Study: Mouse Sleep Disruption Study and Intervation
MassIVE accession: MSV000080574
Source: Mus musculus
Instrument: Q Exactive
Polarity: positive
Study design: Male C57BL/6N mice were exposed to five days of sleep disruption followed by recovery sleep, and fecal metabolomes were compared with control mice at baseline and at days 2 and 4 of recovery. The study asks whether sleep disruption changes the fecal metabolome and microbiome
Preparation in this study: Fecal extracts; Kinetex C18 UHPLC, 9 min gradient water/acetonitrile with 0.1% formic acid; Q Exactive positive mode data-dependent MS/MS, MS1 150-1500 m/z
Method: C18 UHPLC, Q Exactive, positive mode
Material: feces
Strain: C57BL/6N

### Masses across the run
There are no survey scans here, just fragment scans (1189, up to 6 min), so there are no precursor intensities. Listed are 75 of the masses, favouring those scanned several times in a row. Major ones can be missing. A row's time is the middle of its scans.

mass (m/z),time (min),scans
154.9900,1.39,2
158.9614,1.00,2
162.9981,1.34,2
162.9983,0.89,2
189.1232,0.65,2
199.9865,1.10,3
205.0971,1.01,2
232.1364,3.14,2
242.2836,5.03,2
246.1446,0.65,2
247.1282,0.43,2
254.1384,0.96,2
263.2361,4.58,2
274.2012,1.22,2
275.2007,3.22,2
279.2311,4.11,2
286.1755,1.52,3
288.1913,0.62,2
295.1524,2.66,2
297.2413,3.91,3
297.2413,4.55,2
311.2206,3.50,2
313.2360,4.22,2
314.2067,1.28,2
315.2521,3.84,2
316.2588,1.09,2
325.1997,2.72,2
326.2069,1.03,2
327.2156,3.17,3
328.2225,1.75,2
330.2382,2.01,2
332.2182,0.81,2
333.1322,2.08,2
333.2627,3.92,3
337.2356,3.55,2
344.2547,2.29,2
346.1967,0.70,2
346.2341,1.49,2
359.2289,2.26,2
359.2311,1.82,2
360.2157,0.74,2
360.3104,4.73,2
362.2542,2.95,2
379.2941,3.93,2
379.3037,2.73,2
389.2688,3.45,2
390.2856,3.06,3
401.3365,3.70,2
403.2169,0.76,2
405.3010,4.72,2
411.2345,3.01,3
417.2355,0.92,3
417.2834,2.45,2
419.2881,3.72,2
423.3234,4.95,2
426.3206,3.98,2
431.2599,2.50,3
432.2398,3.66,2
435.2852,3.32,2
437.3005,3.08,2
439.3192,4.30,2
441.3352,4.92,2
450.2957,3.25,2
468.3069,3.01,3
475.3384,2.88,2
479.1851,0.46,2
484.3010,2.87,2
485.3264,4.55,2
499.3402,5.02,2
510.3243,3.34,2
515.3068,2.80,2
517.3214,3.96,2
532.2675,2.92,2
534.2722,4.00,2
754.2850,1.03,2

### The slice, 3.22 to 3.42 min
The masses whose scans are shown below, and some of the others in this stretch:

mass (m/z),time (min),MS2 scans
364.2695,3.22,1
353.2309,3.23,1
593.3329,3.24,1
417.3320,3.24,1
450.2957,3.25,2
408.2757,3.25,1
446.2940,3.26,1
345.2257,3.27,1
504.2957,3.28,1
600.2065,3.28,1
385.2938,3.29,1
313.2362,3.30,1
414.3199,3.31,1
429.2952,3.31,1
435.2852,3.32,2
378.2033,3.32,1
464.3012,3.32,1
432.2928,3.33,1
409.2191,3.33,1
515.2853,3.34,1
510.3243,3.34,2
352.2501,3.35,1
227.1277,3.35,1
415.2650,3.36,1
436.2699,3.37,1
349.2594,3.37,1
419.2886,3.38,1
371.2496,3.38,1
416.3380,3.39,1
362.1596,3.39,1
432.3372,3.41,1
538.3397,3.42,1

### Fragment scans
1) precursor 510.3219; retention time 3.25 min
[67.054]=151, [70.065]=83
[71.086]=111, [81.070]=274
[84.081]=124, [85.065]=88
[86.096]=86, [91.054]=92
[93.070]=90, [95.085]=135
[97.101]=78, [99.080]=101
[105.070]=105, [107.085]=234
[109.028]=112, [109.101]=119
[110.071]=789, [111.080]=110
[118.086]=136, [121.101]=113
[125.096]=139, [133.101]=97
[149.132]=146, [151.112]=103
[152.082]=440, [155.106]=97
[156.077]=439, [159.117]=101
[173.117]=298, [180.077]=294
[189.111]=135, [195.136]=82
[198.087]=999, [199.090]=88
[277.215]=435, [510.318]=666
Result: Low-mass fragments fit 159.117 C12H15+, 151.112 C10H15O+, 149.132 C11H17+, 133.101 C10H13+, 121.101 C9H13+, 118.086 C5H12NO2+, 109.101 C8H13+, 107.085 C8H11+, 105.070 C8H9+, 97.101 C7H13+, 95.085 C7H11+, 93.070 C7H9+, 91.054 C7H7+, 86.096 C5H12N+, 84.081 C5H10N+, 81.070 C6H9+, 71.086 C5H11+, 70.065 C4H8N+, 67.054 C5H7+.

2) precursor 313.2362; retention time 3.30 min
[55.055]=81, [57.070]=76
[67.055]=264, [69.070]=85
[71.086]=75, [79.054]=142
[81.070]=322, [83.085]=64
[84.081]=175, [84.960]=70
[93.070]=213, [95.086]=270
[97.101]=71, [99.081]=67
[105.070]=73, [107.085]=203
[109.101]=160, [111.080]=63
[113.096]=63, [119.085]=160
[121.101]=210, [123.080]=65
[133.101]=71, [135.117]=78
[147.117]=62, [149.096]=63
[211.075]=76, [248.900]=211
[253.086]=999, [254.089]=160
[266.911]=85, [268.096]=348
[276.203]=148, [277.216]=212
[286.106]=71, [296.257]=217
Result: Neutral losses: 2 H2O to 277.216. Low-mass fragments fit 135.117 C10H15+, 121.101 C9H13+, 109.101 C8H13+, 107.085 C8H11+, 105.070 C8H9+, 97.101 C7H13+, 95.086 C7H11+, 93.070 C7H9+, 84.081 C5H10N+, 83.085 C6H11+, 81.070 C6H9+, 79.054 C6H7+, 71.086 C5H11+, 69.070 C5H9+, 67.055 C5H7+, 57.070 C4H9+, 55.055 C4H7+. Commonly read as 84.081 (lysine or pipecolate immonium), though other structures fit.

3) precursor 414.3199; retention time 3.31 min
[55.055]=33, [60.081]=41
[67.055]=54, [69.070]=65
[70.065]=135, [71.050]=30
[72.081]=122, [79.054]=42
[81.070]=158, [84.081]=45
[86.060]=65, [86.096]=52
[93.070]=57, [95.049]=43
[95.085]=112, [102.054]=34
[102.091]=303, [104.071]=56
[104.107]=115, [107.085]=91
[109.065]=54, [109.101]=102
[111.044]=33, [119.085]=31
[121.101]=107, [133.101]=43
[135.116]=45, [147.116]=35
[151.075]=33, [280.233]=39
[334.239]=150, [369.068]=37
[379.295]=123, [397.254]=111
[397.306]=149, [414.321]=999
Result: Best ion formula, uncertain: C23H44NO5+. Confidence 0.50.
Peaks:
- 414.321 = precursor
- 334.239 = C20H32NO3+
- 151.075 = C9H11O2+
- 147.116 = C11H15+
- 135.116 = C10H15+
- 133.101 = C10H13+
- 121.101 = C9H13+
- 119.085 = C9H11+
- 111.044 = C6H7O2+
- 109.101 = C8H13+
- 109.065 = C7H9O+
- 107.085 = C8H11+
- 104.107 = C5H14NO+
- 104.071 = C4H10NO2+
- 102.091 = C5H12NO+
- 102.054 = C4H8NO2+
- 95.085 = C7H11+
- 95.049 = C6H7O+
- 93.070 = C7H9+
- 86.096 = C5H12N+
- 86.060 = C4H8NO+
- 84.081 = C5H10N+
- 81.070 = C6H9+
- 79.054 = C6H7+
- 72.081 = C4H10N+
- 71.050 = C4H7O+
- 70.065 = C4H8N+
- 69.070 = C5H9+
- 67.055 = C5H7+
- 60.081 = C3H10N+
- 55.055 = C4H7+

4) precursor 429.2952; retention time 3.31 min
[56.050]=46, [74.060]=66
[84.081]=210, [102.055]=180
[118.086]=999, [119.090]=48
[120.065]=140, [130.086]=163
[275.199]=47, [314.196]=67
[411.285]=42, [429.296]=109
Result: Ranked ion formulas (unconfirmed): C22H41N2O6+ 0.60. The first would be C22H40N2O6 as [M+H]+. Under C22H41N2O6+: assigned product ions: 411.285 C22H39N2O5+, 314.196 C16H28NO5+, 130.086 C6H12NO2+, 120.065 C4H10NO3+, 118.086 C5H12NO2+, 102.055 C4H8NO2+, 84.081 C5H10N+, 74.060 C3H8NO+, 56.050 C3H6N+.

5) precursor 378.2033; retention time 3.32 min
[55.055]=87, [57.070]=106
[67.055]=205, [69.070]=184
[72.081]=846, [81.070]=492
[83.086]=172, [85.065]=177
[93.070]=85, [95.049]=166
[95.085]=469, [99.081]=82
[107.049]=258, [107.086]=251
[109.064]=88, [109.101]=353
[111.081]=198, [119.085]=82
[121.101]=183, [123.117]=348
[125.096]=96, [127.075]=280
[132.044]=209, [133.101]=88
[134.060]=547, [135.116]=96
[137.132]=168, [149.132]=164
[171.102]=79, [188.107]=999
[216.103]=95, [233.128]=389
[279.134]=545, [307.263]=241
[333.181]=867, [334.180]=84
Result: Neutral losses: CH3NO to 333.181. Low-mass fragments fit 171.102 C9H15O3+, 149.132 C11H17+, 137.132 C10H17+, 135.116 C10H15+, 133.101 C10H13+, 123.117 C9H15+, 121.101 C9H13+, 119.085 C9H11+, 109.101 C8H13+, 107.086 C8H11+, 99.081 C6H11O+, 95.085 C7H11+, 95.049 C6H7O+, 93.070 C7H9+, 83.086 C6H11+, 81.070 C6H9+, 72.081 C4H10N+, 69.070 C5H9+, 67.055 C5H7+, 57.070 C4H9+, 55.055 C4H7+.

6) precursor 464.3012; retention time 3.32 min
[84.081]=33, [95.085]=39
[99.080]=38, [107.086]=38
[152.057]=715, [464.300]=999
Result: Low-mass fragments fit 107.086 C8H11+, 95.085 C7H11+.

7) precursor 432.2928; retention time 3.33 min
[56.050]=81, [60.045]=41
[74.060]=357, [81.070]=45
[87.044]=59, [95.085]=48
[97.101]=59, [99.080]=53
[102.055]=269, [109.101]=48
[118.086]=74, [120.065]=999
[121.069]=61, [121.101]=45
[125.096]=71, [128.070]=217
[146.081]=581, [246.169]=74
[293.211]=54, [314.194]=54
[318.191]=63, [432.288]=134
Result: Low-mass fragments fit 146.081 C6H12NO3+, 120.065 C4H10NO3+, 118.086 C5H12NO2+, 102.055 C4H8NO2+, 97.101 C7H13+, 87.044 C4H7O2+, 74.060 C3H8NO+, 56.050 C3H6N+. Ranked ion formulas (unconfirmed): C22H42NO7+ 0.14.

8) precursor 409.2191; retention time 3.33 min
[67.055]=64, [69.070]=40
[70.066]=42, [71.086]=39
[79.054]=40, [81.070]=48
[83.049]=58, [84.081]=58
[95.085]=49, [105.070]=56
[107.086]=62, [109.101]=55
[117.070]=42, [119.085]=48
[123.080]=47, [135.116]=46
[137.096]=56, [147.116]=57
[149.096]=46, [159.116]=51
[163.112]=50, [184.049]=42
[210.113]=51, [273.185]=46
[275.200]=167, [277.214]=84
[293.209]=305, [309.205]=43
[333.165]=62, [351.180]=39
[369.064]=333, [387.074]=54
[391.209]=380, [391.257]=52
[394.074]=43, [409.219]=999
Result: Neutral losses: H2O to 391.209. Low-mass fragments fit 163.112 C11H15O+, 159.116 C12H15+, 147.116 C11H15+, 135.116 C10H15+, 119.085 C9H11+, 117.070 C9H9+, 109.101 C8H13+, 107.086 C8H11+, 105.070 C8H9+, 95.085 C7H11+, 84.081 C5H10N+, 81.070 C6H9+, 79.054 C6H7+, 71.086 C5H11+, 70.066 C4H8N+, 69.070 C5H9+, 67.055 C5H7+. Commonly read as 84.081 (lysine or pipecolate immonium), though other structures fit.

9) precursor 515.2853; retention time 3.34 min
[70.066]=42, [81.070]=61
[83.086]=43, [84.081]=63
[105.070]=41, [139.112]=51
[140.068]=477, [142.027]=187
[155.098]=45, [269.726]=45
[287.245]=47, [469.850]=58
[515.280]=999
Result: Low-mass fragments fit 139.112 C9H15O+, 105.070 C8H9+, 84.081 C5H10N+, 83.086 C6H11+, 81.070 C6H9+, 70.066 C4H8N+.

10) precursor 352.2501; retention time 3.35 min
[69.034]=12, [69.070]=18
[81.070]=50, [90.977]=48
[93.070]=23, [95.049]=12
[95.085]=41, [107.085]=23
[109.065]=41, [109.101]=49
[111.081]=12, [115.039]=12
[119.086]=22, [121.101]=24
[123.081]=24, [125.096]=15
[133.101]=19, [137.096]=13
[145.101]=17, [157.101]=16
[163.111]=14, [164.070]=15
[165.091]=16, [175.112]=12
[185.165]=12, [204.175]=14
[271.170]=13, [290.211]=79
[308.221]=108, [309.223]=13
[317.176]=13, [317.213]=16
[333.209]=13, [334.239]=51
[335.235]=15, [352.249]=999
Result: Best ion formula, uncertain: C20H34NO4+. Confidence 0.80.
Peaks:
- 352.249 = precursor
- 334.239 = C20H32NO3+
- 308.221 = C18H30NO3+
- 290.211 = C18H28NO2+
- 271.170 = C18H23O2+
- 204.175 = C14H22N+
- 175.112 = C12H15O+
- 165.091 = C10H13O2+
- 164.070 = C9H10NO2+
- 163.111 = C11H15O+
- 157.101 = C12H13+
- 145.101 = C11H13+
- 137.096 = C9H13O+
- 133.101 = C10H13+
- 125.096 = C8H13O+
- 123.081 = C8H11O+
- 121.101 = C9H13+
- 119.086 = C9H11+
- 115.039 = C5H7O3+
- 111.081 = C7H11O+
- 109.101 = C8H13+
- 109.065 = C7H9O+
- 107.085 = C8H11+
- 95.085 = C7H11+
- 95.049 = C6H7O+
- 93.070 = C7H9+
- 81.070 = C6H9+
- 69.070 = C5H9+
- 69.034 = C4H5O+

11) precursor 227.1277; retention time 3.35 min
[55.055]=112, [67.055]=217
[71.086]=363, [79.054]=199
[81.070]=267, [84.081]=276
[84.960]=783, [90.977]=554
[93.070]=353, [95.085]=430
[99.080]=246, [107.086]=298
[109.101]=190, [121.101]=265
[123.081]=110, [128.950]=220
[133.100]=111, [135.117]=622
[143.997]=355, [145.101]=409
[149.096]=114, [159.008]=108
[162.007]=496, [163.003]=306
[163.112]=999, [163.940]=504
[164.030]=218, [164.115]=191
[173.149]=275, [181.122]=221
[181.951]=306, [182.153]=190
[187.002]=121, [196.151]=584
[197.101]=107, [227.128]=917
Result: Neutral losses: CH2O2 to 181.122, CH2O2 + H2O to 163.112, C5H8O4 to 95.085, C6H10O4 to 81.070. Low-mass fragments fit 135.117 C10H15+, 121.101 C9H13+, 109.101 C8H13+, 107.086 C8H11+, 95.085 C7H11+, 93.070 C7H9+, 84.081 C5H10N+, 81.070 C6H9+, 79.054 C6H7+, 71.086 C5H11+, 67.055 C5H7+, 55.055 C4H7+. Commonly read as 84.081 (lysine or pipecolate immonium), though other structures fit.

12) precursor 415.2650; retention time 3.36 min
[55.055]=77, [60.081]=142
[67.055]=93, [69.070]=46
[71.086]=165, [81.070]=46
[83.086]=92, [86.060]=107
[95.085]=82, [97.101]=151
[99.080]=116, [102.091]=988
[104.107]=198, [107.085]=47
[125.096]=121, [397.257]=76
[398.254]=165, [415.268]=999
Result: Low-mass fragments fit 104.107 C5H14NO+, 97.101 C7H13+, 95.085 C7H11+, 86.060 C4H8NO+, 83.086 C6H11+, 71.086 C5H11+, 67.055 C5H7+, 60.081 C3H10N+, 55.055 C4H7+. Commonly read as 104.107 (choline), though other structures fit.

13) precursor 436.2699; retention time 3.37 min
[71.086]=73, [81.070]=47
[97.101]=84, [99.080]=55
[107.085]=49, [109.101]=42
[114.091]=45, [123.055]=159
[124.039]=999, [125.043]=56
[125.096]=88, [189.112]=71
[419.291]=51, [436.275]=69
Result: Low-mass fragments fit 97.101 C7H13+, 71.086 C5H11+.

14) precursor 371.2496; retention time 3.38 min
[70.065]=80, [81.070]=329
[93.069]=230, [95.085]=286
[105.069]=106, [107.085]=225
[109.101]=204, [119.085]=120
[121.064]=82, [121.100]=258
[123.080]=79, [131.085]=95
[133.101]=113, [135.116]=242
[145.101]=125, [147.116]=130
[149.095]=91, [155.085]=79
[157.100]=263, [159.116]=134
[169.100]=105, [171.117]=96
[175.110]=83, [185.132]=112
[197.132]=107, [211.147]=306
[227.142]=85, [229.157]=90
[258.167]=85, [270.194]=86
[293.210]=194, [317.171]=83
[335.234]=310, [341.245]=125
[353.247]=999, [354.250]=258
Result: Low-mass fragments fit 171.117 C13H15+, 169.100 C13H13+, 159.116 C12H15+, 157.100 C12H13+, 147.116 C11H15+, 145.101 C11H13+, 135.116 C10H15+, 133.101 C10H13+, 131.085 C10H11+, 119.085 C9H11+, 109.101 C8H13+, 107.085 C8H11+, 105.069 C8H9+, 95.085 C7H11+, 93.069 C7H9+, 81.070 C6H9+, 70.065 C4H8N+.

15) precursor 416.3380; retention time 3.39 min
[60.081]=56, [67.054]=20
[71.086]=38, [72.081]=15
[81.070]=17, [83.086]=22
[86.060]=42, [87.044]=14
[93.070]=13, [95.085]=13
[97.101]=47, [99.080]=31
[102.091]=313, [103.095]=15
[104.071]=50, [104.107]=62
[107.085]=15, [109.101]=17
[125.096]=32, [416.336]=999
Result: Best ion formula, uncertain: C23H46NO5+. Confidence 0.85.
Peaks:
- 416.336 = precursor
- 125.096 = C8H13O+
- 109.101 = C8H13+
- 107.085 = C8H11+
- 104.107 = C5H14NO+
- 104.071 = C4H10NO2+
- 102.091 = C5H12NO+
- 99.080 = C6H11O+
- 97.101 = C7H13+
- 95.085 = C7H11+
- 93.070 = C7H9+
- 87.044 = C4H7O2+
- 86.060 = C4H8NO+
- 83.086 = C6H11+
- 81.070 = C6H9+
- 72.081 = C4H10N+
- 71.086 = C5H11+
- 67.054 = C5H7+
- 60.081 = C3H10N+

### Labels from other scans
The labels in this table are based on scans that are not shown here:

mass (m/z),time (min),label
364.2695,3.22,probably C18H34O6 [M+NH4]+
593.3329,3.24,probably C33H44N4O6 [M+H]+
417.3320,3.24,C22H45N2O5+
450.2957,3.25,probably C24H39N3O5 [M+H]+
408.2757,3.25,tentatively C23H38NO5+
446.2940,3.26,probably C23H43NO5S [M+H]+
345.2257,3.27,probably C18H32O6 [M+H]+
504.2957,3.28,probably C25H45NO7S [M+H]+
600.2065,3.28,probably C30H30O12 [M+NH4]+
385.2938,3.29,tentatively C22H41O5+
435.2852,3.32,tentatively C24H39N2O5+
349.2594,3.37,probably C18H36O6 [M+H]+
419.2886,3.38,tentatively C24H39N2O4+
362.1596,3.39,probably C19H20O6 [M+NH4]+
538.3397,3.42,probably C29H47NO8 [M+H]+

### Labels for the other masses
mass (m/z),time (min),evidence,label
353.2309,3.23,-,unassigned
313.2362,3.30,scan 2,unassigned
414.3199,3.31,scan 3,tentatively C23H44NO5+
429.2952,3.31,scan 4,unassigned
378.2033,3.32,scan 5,unassigned
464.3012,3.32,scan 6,unassigned
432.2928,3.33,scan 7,unassigned
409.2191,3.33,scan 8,unassigned
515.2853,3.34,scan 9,unassigned
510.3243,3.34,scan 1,unassigned
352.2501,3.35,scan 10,tentatively C20H34NO4+
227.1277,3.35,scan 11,unassigned
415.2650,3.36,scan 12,unassigned
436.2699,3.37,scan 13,unassigned
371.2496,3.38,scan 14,unassigned
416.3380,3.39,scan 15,tentatively C23H46NO5+
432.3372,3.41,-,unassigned